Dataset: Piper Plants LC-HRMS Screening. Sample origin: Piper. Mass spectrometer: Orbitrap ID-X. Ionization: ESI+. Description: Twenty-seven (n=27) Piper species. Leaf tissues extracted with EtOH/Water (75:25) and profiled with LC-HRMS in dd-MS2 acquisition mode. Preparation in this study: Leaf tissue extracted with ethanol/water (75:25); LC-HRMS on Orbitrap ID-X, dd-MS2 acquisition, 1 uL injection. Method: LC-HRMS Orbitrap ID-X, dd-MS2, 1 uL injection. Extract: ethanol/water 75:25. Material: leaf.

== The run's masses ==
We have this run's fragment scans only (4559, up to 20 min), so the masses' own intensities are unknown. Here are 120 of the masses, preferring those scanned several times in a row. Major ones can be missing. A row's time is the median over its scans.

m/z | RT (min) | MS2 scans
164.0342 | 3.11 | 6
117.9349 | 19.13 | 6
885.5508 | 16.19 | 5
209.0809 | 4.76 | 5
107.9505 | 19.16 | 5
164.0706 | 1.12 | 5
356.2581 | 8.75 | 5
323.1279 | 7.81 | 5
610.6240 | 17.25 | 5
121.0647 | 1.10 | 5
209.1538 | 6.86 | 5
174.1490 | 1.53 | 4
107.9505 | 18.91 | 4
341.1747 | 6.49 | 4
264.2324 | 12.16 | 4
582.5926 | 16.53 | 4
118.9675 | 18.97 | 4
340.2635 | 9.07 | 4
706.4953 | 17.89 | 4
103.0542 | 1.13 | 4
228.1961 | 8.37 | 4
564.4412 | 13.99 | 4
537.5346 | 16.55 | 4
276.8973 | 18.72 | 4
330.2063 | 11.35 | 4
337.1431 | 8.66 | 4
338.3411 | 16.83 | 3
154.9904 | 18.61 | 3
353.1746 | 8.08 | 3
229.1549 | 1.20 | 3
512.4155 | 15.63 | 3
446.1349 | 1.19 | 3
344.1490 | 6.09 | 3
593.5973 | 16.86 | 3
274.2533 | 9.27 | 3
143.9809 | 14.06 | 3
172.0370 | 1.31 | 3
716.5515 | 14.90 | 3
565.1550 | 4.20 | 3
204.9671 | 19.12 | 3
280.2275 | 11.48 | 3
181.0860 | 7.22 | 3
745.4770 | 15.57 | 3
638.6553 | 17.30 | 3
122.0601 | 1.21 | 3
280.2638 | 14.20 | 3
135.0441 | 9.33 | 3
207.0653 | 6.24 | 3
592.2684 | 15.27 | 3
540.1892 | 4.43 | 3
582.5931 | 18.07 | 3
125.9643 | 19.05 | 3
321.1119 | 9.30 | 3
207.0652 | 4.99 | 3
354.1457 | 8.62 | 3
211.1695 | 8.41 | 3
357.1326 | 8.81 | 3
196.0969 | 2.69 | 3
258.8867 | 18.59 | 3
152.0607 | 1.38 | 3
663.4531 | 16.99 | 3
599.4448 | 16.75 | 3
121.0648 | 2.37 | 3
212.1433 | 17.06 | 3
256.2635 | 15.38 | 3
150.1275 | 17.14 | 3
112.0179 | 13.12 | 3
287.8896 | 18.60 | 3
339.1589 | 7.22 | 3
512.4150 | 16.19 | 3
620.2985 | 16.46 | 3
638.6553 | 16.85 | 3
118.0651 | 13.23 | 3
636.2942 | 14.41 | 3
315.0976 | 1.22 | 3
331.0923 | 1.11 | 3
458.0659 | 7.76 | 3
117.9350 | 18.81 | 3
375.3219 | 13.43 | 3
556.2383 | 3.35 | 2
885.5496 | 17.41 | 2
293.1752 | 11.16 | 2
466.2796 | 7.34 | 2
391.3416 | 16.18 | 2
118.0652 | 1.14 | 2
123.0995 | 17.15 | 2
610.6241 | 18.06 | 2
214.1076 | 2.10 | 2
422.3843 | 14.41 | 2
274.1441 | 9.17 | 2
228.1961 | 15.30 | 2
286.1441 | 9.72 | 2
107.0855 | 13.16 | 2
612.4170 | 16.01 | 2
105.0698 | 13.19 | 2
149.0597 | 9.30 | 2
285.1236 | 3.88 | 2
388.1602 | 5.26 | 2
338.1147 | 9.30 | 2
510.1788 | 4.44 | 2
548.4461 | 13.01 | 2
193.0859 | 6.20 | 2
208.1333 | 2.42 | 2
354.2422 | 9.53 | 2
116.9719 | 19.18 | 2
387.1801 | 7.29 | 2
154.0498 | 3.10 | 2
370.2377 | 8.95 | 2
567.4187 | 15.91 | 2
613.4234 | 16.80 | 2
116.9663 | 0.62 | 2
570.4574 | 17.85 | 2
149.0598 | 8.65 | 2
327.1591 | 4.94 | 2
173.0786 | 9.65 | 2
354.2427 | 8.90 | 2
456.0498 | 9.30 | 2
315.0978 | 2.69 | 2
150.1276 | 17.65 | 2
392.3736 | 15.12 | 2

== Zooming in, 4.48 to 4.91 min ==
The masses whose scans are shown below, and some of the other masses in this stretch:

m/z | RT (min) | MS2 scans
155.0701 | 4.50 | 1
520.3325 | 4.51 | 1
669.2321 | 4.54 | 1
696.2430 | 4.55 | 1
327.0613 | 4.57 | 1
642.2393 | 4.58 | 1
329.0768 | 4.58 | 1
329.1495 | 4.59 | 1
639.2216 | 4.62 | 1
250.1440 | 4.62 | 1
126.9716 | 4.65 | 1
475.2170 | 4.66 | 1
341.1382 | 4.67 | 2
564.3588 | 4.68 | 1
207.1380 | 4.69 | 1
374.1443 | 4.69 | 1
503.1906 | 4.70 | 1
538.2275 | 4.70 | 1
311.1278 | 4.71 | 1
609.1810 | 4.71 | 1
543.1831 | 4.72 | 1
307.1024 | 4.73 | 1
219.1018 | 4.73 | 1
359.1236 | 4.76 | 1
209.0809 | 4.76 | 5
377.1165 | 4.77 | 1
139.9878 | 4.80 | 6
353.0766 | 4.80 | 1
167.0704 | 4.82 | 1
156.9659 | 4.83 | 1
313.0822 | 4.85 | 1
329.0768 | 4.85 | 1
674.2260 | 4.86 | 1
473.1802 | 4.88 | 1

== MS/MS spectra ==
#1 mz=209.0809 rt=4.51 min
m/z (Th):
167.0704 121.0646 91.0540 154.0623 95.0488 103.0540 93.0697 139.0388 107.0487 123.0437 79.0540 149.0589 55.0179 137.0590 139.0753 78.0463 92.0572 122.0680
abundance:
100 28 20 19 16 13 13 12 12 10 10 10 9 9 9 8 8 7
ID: Ion formula C11H13O4+; adduct and structure open. Confidence 1.00.
Peak formulas, by exact mass: m/z 55.0179 C3H3O+ | m/z 79.0540 C6H7+ | m/z 91.0540 C7H7+ | m/z 93.0697 C7H9+ | m/z 95.0488 C6H7O+ | m/z 103.0540 C8H7+ | m/z 107.0487 C7H7O+ | m/z 121.0646 C8H9O+ (loss of C3H4O3) | m/z 123.0437 C7H7O2+ (loss of C4H6O2) | m/z 137.0590 C8H9O2+ (loss of C3H4O2) | m/z 139.0388 C7H7O3+ (loss of C4H6O) | m/z 139.0753 C8H11O2+ (loss of C3H2O2) | m/z 149.0589 C9H9O2+ (loss of C2H4O2) | m/z 154.0623 C8H10O3+• | m/z 167.0704 C9H11O3+ (loss of C2H2O)

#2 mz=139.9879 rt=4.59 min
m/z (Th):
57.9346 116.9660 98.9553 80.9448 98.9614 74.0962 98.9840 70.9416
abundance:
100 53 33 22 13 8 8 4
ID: Likely inorganic or metal-containing ion. Confidence 0.80.

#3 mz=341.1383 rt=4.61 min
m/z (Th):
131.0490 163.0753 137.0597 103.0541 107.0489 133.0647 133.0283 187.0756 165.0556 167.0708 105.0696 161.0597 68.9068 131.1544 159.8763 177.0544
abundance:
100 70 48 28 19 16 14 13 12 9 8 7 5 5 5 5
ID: Ion formula C20H21O5+; adduct and structure open. Confidence 0.97.
Ranked candidates for C20H20O5 [M+H]+: COc1cc(C=CCOCC=Cc2ccc3c(c2)OCO3)ccc1O (0.26) | COc1cc(C=C(C)Oc2ccc(C=CC=O)cc2OC)ccc1O (in silico) (0.03) | none of these (0.71)
Peak formulas, by exact mass: m/z 103.0541 C8H7+ | m/z 105.0696 C8H9+ | m/z 107.0489 C7H7O+ | m/z 131.0490 C9H7O+ | m/z 133.0283 C8H5O2+ | m/z 133.0647 C9H9O+ | m/z 137.0597 C8H9O2+ | m/z 161.0597 C10H9O2+ | m/z 163.0753 C10H11O2+ | m/z 167.0708 C9H11O3+ | m/z 177.0544 C10H9O3+ | m/z 187.0756 C12H11O2+

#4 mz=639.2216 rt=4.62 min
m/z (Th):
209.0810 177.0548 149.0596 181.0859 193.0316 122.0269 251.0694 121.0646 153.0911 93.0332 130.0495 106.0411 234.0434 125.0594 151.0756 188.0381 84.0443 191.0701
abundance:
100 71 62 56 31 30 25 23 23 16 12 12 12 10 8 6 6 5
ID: Ion formula probably C29H39N2O12S+. Confidence 0.51.
Peak formulas, by exact mass: m/z 84.0443 C4H6NO+ | m/z 93.0332 C6H5O+ | m/z 106.0411 C7H6O+• | m/z 121.0646 C8H9O+ | m/z 122.0269 C3H8NO2S+ | m/z 125.0594 C7H9O2+ | m/z 130.0495 C5H8NO3+ | m/z 149.0596 C9H9O2+ | m/z 151.0756 C9H11O2+ | m/z 153.0911 C9H13O2+ | m/z 177.0548 C10H9O3+ | m/z 181.0859 C10H13O3+ | m/z 188.0381 C7H10NO3S+ | m/z 191.0701 C11H11O3+ | m/z 193.0316 C10H9O2S+ | m/z 209.0810 C11H13O4+ | m/z 234.0434 C8H12NO5S+

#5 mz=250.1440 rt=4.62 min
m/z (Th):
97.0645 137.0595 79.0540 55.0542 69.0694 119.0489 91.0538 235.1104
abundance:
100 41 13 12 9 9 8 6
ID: Ion formula C14H20NO3+; adduct and structure open. Confidence 1.00.
Peak formulas, by exact mass: m/z 55.0542 C4H7+ | m/z 69.0694 C5H9+ | m/z 79.0540 C6H7+ | m/z 91.0538 C7H7+ | m/z 97.0645 C6H9O+ | m/z 119.0489 C8H7O+ | m/z 137.0595 C8H9O2+

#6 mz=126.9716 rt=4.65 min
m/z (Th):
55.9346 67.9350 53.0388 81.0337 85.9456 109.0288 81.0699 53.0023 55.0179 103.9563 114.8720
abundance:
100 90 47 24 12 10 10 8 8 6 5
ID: Likely iron adduct ion: FeC3H5NO+. Confidence 0.97.

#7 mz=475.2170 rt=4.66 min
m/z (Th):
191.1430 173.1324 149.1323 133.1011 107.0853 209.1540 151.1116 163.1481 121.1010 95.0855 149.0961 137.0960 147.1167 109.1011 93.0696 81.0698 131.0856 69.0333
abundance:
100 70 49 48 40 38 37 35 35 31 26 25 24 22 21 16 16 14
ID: Ion C22H35O11+, likely [M+H]+ of C22H34O11; structure open. Confidence 0.82.
Peak formulas, by exact mass: m/z 69.0333 C4H5O+ | m/z 81.0698 C6H9+ | m/z 93.0696 C7H9+ | m/z 95.0855 C7H11+ | m/z 107.0853 C8H11+ | m/z 109.1011 C8H13+ | m/z 121.1010 C9H13+ | m/z 131.0856 C10H11+ | m/z 133.1011 C10H13+ | m/z 137.0960 C9H13O+ | m/z 147.1167 C11H15+ | m/z 149.0961 C10H13O+ | m/z 149.1323 C11H17+ | m/z 151.1116 C10H15O+ | m/z 163.1481 C12H19+ | m/z 173.1324 C13H17+ | m/z 191.1430 C13H19O+ | m/z 209.1540 C13H21O2+

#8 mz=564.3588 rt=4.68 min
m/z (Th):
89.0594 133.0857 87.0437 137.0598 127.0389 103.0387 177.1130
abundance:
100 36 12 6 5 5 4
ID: C24H50O13, seen as [M+NH4]+; assigned to dodecaethylene glycol, OCCOCCOCCOCCOCCOCCOCCOCCOCCOCCOCCOCCO. Confidence 0.94.
Ranked candidates for C24H50O13 [M+NH4]+: dodecaethylene glycol, OCCOCCOCCOCCOCCOCCOCCOCCOCCOCCOCCOCCO (0.94) | none of these (0.06)
Peak formulas, by exact mass: m/z 87.0437 C4H7O2+ | m/z 89.0594 C4H9O2+ | m/z 103.0387 C4H7O3+ | m/z 127.0389 C6H7O3+ | m/z 133.0857 C6H13O3+ | m/z 137.0598 C8H9O2+

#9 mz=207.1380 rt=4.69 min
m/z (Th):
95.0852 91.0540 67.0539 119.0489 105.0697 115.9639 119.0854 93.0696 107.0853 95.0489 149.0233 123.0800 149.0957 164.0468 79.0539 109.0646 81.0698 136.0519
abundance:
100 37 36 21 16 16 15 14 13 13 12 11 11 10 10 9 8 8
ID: Ion formula C13H19O2+; adduct and structure open. Confidence 1.00.
Peak formulas, by exact mass: m/z 67.0539 C5H7+ | m/z 79.0539 C6H7+ | m/z 81.0698 C6H9+ | m/z 91.0540 C7H7+ | m/z 93.0696 C7H9+ | m/z 95.0489 C6H7O+ | m/z 95.0852 C7H11+ | m/z 105.0697 C8H9+ | m/z 107.0853 C8H11+ | m/z 109.0646 C7H9O+ (loss of C6H10O) | m/z 119.0489 C8H7O+ (loss of C5H12O) | m/z 119.0854 C9H11+ (loss of C4H8O2) | m/z 123.0800 C8H11O+ (loss of C5H8O) | m/z 149.0957 C10H13O+ (loss of C3H6O)

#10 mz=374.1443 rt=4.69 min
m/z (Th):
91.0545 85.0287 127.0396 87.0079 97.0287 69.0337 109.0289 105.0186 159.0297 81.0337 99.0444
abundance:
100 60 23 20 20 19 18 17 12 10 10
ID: [M+NH4]+ of C16H20O9; a weak lead is O=C(O)CC(=O)OCC1OC(OCc2ccccc2)C(O)C(O)C1O or something close to it. Confidence 0.55.
Peak formulas, by exact mass: m/z 69.0337 C4H5O+ | m/z 81.0337 C5H5O+ | m/z 85.0287 C4H5O2+ | m/z 87.0079 C3H3O3+ | m/z 91.0545 C7H7+ | m/z 97.0287 C5H5O2+ | m/z 99.0444 C5H7O2+ | m/z 105.0186 C3H5O4+ | m/z 109.0289 C6H5O2+ | m/z 127.0396 C6H7O3+

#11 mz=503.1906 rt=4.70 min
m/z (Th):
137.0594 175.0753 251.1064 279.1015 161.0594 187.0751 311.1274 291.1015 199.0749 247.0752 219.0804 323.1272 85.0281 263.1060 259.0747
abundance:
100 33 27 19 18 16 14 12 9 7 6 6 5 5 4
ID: Level 2: Dehydrodiconiferyl alcohol 4-O-beta-D-glucopyranoside | C26H32O11 | [M+H-H2O]+ | COc1cc(C2Oc3c(OC)cc(C=CCO)cc3C2CO)ccc1OC1OC(CO)C(O)C(O)C1O A positional isomer or stereoisomer could give the same spectrum.
Peak formulas, by exact mass: m/z 85.0281 C4H5O2+ | m/z 137.0594 C8H9O2+ | m/z 161.0594 C10H9O2+ | m/z 175.0753 C11H11O2+ | m/z 187.0751 C12H11O2+ | m/z 199.0749 C13H11O2+ | m/z 219.0804 C16H11O+ | m/z 247.0752 C17H11O2+ | m/z 251.1064 C17H15O2+ | m/z 259.0747 C18H11O2+ | m/z 263.1060 C18H15O2+ | m/z 279.1015 C18H15O3+ | m/z 291.1015 C19H15O3+ | m/z 311.1274 C19H19O4+ | m/z 323.1272 C20H19O4+

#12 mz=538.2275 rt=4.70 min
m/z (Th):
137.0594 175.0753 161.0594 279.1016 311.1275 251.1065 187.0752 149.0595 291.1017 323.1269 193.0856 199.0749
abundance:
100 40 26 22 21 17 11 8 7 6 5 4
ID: Elutes with scan 11, and together they fit one molecule, C26H32O11, as [M+H-H2O]+ there and [M+NH4]+ here. Putatively Dehydrodiconiferyl alcohol 4-O-beta-D-glucopyranoside (C26H32O11, [M+NH4]+): OCC1OC(Oc2ccc(C3Oc4c(OC)cc(C=CCO)cc4C3CO)cc2OC)C(O)C(O)C1O Isomers are not excluded.
Peak formulas, by exact mass: m/z 137.0594 C8H9O2+ | m/z 149.0595 C9H9O2+ | m/z 161.0594 C10H9O2+ | m/z 175.0753 C11H11O2+ | m/z 187.0752 C12H11O2+ | m/z 193.0856 C11H13O3+ | m/z 199.0749 C13H11O2+ | m/z 251.1065 C17H15O2+ | m/z 279.1016 C18H15O3+ | m/z 291.1017 C19H15O3+ | m/z 311.1275 C19H19O4+

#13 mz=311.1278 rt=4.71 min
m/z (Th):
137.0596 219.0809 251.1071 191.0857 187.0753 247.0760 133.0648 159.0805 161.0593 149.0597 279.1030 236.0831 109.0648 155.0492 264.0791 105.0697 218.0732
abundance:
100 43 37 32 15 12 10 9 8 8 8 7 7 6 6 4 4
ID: Ion formula C19H19O4+; adduct and structure open. Confidence 1.00.
Peak formulas, by exact mass: m/z 105.0697 C8H9+ | m/z 109.0648 C7H9O+ | m/z 133.0648 C9H9O+ | m/z 137.0596 C8H9O2+ | m/z 149.0597 C9H9O2+ | m/z 155.0492 C11H7O+ | m/z 159.0805 C11H11O+ | m/z 161.0593 C10H9O2+ | m/z 187.0753 C12H11O2+ | m/z 191.0857 C15H11+ | m/z 219.0809 C16H11O+ (loss of C3H8O3) | m/z 251.1071 C17H15O2+ (loss of C2H4O2)

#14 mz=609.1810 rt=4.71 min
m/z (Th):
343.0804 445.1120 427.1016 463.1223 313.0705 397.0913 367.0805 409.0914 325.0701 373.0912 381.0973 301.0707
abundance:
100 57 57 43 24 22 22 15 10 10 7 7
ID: [M+H]+ of C28H32O15; a weak lead is COc1cc(-c2cc(=O)c3c(O)c(C4OC(CO)C(O)C(O)C4OC4OC(C)C(O)C(O)C4O)c(O)cc3o2)ccc1O or something close to it. Confidence 0.52.
Peak formulas, by exact mass: m/z 301.0707 C16H13O6+ | m/z 313.0705 C17H13O6+ | m/z 325.0701 C18H13O6+ | m/z 343.0804 C18H15O7+ | m/z 367.0805 C20H15O7+ | m/z 373.0912 C19H17O8+ | m/z 381.0973 C21H17O7+ | m/z 397.0913 C21H17O8+ | m/z 427.1016 C22H19O9+ | m/z 445.1120 C22H21O10+ | m/z 463.1223 C22H23O11+

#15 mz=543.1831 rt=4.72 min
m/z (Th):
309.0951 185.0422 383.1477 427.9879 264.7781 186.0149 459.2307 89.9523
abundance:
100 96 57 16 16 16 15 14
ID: Ion formula probably C26H32NaO11+. Confidence 0.65.
Ranked candidates for C26H32O11 [M+Na]+: CC12CC(c3ccoc3)OC(=O)C1CCC1(C)C2C2C=CC1(OC1OC(CO)C(O)C(O)C1O)C(=O)O2 (0.10) | none of these (0.90)
Peak formulas, by exact mass: m/z 185.0422 C6H10NaO5+ | m/z 186.0149 C7H6O6+• | m/z 383.1477 C22H23O6+

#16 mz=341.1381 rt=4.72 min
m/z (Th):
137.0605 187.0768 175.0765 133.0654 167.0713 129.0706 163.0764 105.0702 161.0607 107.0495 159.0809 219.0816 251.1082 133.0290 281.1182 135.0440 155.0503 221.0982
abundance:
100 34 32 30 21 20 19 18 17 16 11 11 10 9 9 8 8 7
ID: Ion formula C20H21O5+; adduct and structure open. A better scan would help confirm this.

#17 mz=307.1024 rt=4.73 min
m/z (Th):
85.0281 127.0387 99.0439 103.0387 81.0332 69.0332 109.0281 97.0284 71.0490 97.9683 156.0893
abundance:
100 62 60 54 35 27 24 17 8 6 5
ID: Ion formula C12H19O9+; adduct and structure open. Confidence 1.00.
Peak formulas, by exact mass: m/z 69.0332 C4H5O+ | m/z 71.0490 C4H7O+ | m/z 81.0332 C5H5O+ | m/z 85.0281 C4H5O2+ | m/z 97.0284 C5H5O2+ | m/z 99.0439 C5H7O2+ | m/z 103.0387 C4H7O3+ | m/z 109.0281 C6H5O2+ | m/z 127.0387 C6H7O3+

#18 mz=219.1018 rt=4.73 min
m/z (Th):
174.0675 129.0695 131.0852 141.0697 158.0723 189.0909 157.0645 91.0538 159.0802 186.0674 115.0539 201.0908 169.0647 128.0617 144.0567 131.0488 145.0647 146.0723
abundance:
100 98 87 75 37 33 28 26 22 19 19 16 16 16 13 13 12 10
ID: Ion formula C13H15O3+; adduct and structure open. Possibly formed in the source. Confidence 1.00.
Peak formulas, by exact mass: m/z 91.0538 C7H7+ | m/z 115.0539 C9H7+ | m/z 128.0617 C10H8+• | m/z 129.0695 C10H9+ (loss of C3H6O3) | m/z 131.0488 C9H7O+ (loss of C4H8O2) | m/z 131.0852 C10H11+ (loss of C3H4O3) | m/z 141.0697 C11H9+ (loss of C2H6O3) | m/z 144.0567 C10H8O+• | m/z 145.0647 C10H9O+ (loss of C3H6O2) | m/z 146.0723 C10H10O+• | m/z 157.0645 C11H9O+ (loss of C2H6O2) | m/z 158.0723 C11H10O+• | m/z 159.0802 C11H11O+ (loss of C2H4O2) | m/z 169.0647 C12H9O+ | m/z 174.0675 C11H10O2+• | m/z 186.0674 C12H10O2+• | m/z 189.0909 C12H13O2+ (loss of CH2O) | m/z 201.0908 C13H13O2+ (loss of H2O)

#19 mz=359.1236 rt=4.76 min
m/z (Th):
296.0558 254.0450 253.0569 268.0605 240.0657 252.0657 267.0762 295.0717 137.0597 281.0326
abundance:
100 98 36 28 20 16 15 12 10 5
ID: Ion C18H19N2O6+, likely [M+H]+ of C18H18N2O6; structure open. Confidence 0.91.
Peak formulas, by exact mass: m/z 137.0597 C8H9O2+ | m/z 240.0657 C14H10NO3+ | m/z 252.0657 C15H10NO3+ | m/z 253.0569 C11H11NO6+• | m/z 254.0450 C14H8NO4+ | m/z 267.0762 C15H11N2O3+ (loss of C3H8O3) | m/z 268.0605 C15H10NO4+ (loss of C3H9NO2) | m/z 295.0717 C16H11N2O4+ | m/z 296.0558 C16H10NO5+

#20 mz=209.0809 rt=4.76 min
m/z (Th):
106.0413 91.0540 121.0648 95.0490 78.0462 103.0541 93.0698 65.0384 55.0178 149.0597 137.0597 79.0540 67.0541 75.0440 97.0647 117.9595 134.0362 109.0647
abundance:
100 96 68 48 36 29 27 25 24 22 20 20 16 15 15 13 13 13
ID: Ion formula C11H13O4+; adduct and structure open. Confidence 1.00.
Peak formulas, by exact mass: m/z 55.0178 C3H3O+ | m/z 65.0384 C5H5+ | m/z 67.0541 C5H7+ | m/z 75.0440 C3H7O2+ | m/z 78.0462 C6H6+• | m/z 79.0540 C6H7+ | m/z 91.0540 C7H7+ | m/z 93.0698 C7H9+ | m/z 95.0490 C6H7O+ | m/z 97.0647 C6H9O+ | m/z 103.0541 C8H7+ | m/z 106.0413 C7H6O+• | m/z 109.0647 C7H9O+ | m/z 121.0648 C8H9O+ (loss of C3H4O3) | m/z 134.0362 C8H6O2+• | m/z 137.0597 C8H9O2+ (loss of C3H4O2) | m/z 149.0597 C9H9O2+ (loss of C2H4O2)

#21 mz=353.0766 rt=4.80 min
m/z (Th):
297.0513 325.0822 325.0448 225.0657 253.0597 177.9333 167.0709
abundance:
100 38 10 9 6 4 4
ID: Mass differences fit CO to 325.0822, C2H4 to 325.0448. Formula: undetermined. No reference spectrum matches.

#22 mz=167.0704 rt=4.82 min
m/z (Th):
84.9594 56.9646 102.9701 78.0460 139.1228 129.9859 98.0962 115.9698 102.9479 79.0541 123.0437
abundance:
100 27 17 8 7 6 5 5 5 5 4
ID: Likely calcium adduct ion: CaC3H15N2O3+. Confidence 0.54.

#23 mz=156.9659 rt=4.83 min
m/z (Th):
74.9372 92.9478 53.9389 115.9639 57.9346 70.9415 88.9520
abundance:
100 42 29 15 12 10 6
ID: Likely inorganic or metal-containing ion. Confidence 0.80.

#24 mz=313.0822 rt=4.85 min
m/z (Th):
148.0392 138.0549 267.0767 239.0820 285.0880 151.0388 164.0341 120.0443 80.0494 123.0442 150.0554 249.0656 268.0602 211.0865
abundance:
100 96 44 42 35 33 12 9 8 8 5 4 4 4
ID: Ion C16H13N2O5+, likely [M+H]+ of C16H12N2O5; structure open. Confidence 0.83.
Peak formulas, by exact mass: m/z 80.0494 C5H6N+ | m/z 120.0443 C7H6NO+ | m/z 123.0442 C7H7O2+ | m/z 138.0549 C7H8NO2+ | m/z 148.0392 C8H6NO2+ | m/z 150.0554 C8H8NO2+ | m/z 151.0388 C8H7O3+ | m/z 164.0341 C8H6NO3+ | m/z 211.0865 C13H11N2O+ | m/z 239.0820 C14H11N2O2+ (loss of C2H2O3) | m/z 249.0656 C15H9N2O2+ (loss of CH2O2 + H2O) | m/z 267.0767 C15H11N2O3+ (loss of CH2O2) | m/z 268.0602 C15H10NO4+ (loss of CH3NO)

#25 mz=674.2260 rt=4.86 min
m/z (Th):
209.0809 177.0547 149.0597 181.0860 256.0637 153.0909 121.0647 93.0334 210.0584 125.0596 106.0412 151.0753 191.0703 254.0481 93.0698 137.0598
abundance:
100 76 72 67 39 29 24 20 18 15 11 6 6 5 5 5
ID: Ion formula probably C33H40NO12S+. Confidence 0.71.
Peak formulas, by exact mass: m/z 93.0334 C6H5O+ | m/z 93.0698 C7H9+ | m/z 106.0412 C7H6O+• | m/z 121.0647 C8H9O+ | m/z 125.0596 C7H9O2+ | m/z 137.0598 C8H9O2+ | m/z 149.0597 C9H9O2+ | m/z 151.0753 C9H11O2+ | m/z 153.0909 C9H13O2+ | m/z 177.0547 C10H9O3+ | m/z 181.0860 C10H13O3+ | m/z 191.0703 C11H11O3+ | m/z 209.0809 C11H13O4+ | m/z 210.0584 C10H12NO2S+ | m/z 254.0481 C11H12NO4S+ | m/z 256.0637 C11H14NO4S+

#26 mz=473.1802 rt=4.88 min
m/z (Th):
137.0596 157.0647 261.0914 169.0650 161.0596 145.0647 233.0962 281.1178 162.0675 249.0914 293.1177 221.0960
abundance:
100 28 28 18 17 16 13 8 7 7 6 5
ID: [M+H-H2O]+ of C25H30O10; a weak lead is COc1cc(C2Oc3ccc(C=CCOC4OC(CO)C(O)C(O)C4O)cc3C2CO)ccc1O or something close to it. Confidence 0.52.
Ranked candidates for C25H30O10 [M+H-H2O]+: COc1cc(C2Oc3ccc(C=CCOC4OC(CO)C(O)C(O)C4O)cc3C2CO)ccc1O (0.34) | none of these (0.66)
Peak formulas, by exact mass: m/z 137.0596 C8H9O2+ | m/z 145.0647 C10H9O+ | m/z 157.0647 C11H9O+ | m/z 161.0596 C10H9O2+ | m/z 169.0650 C12H9O+ | m/z 221.0960 C16H13O+ | m/z 233.0962 C17H13O+ | m/z 249.0914 C17H13O2+ | m/z 261.0914 C18H13O2+ | m/z 281.1178 C18H17O3+ | m/z 293.1177 C19H17O3+

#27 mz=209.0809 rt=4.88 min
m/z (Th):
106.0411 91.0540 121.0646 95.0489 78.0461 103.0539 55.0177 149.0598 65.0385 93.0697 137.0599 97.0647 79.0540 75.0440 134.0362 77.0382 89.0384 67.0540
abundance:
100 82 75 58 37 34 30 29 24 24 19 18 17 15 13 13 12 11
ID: Ion formula C11H13O4+; adduct and structure open. Confidence 1.00.
Peak formulas, by exact mass: m/z 55.0177 C3H3O+ | m/z 65.0385 C5H5+ | m/z 67.0540 C5H7+ | m/z 75.0440 C3H7O2+ | m/z 77.0382 C6H5+ | m/z 78.0461 C6H6+• | m/z 79.0540 C6H7+ | m/z 89.0384 C7H5+ | m/z 91.0540 C7H7+ | m/z 93.0697 C7H9+ | m/z 95.0489 C6H7O+ | m/z 97.0647 C6H9O+ | m/z 103.0539 C8H7+ | m/z 106.0411 C7H6O+• | m/z 121.0646 C8H9O+ (loss of C3H4O3) | m/z 134.0362 C8H6O2+• | m/z 137.0599 C8H9O2+ (loss of C3H4O2) | m/z 149.0598 C9H9O2+ (loss of C2H4O2)

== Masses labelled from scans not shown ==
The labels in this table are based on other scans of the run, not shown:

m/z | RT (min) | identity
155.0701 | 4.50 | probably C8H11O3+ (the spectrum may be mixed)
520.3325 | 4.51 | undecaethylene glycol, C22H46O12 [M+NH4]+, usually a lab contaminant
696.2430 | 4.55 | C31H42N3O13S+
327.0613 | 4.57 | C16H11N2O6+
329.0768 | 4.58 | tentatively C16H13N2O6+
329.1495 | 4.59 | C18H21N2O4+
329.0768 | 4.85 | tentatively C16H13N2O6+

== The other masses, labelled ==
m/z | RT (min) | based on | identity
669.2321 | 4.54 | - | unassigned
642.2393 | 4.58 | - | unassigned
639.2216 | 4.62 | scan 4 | tentatively C29H39N2O12S+
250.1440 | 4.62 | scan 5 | C14H20NO3+
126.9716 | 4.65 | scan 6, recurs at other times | probably an iron adduct ion (perhaps background, or a peak's tail)
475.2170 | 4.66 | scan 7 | probably C22H34O11 [M+H]+
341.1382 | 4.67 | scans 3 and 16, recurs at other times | C20H21O5+ (perhaps background, or a peak's tail)
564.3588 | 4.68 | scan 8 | dodecaethylene glycol, C24H50O13 [M+NH4]+, usually a lab contaminant
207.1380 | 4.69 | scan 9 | C13H19O2+
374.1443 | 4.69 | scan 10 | tentatively O=C(O)CC(=O)OCC1OC(OCc2ccccc2)C(O)C(O)C1O or an isomer, C16H20O9 [M+NH4]+
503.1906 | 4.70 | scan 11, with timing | probably [M+H-H2O]+ of the molecule that gives 538.2275 (C26H32O11)
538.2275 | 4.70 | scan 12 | putatively Dehydrodiconiferyl alcohol 4-O-beta-D-glucopyranoside or an isomer, C26H32O11 [M+NH4]+
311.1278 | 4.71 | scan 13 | C19H19O4+
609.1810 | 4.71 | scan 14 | tentatively COc1cc(-c2cc(=O)c3c(O)c(C4OC(CO)C(O)C(O)C4OC4OC(C)C(O)C(O)C4O)c(O)cc3o2)ccc1O or an isomer, C28H32O15 [M+H]+
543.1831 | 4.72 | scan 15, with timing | probably [M+Na]+ of the molecule that gives 538.2275 (C26H32O11)
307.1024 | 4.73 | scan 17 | C12H19O9+
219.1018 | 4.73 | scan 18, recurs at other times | C13H15O3+ (perhaps background, or a peak's tail)
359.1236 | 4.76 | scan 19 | probably C18H18N2O6 [M+H]+
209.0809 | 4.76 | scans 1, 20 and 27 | C11H13O4+
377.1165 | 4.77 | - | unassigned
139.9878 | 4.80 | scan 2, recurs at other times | probably an inorganic or metal-containing ion (perhaps background, or a peak's tail)
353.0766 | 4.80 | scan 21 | unassigned
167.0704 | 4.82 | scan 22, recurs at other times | probably a calcium adduct ion (perhaps background, or a peak's tail)
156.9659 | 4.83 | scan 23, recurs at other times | probably an inorganic or metal-containing ion (perhaps background, or a peak's tail)
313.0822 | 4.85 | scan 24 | probably C16H12N2O5 [M+H]+
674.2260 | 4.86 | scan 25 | tentatively C33H40NO12S+
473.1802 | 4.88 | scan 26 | tentatively COc1cc(C2Oc3ccc(C=CCOC4OC(CO)C(O)C(O)C4O)cc3C2CO)ccc1O or an isomer, C25H30O10 [M+H-H2O]+

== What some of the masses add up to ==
- At 4.70 min, 3 masses probably come from one molecule, putatively Dehydrodiconiferyl alcohol 4-O-beta-D-glucopyranoside or an isomer (C26H32O11): 538.2275 [M+NH4]+, 543.1831 [M+Na]+ and 503.1906 [M+H-H2O]+.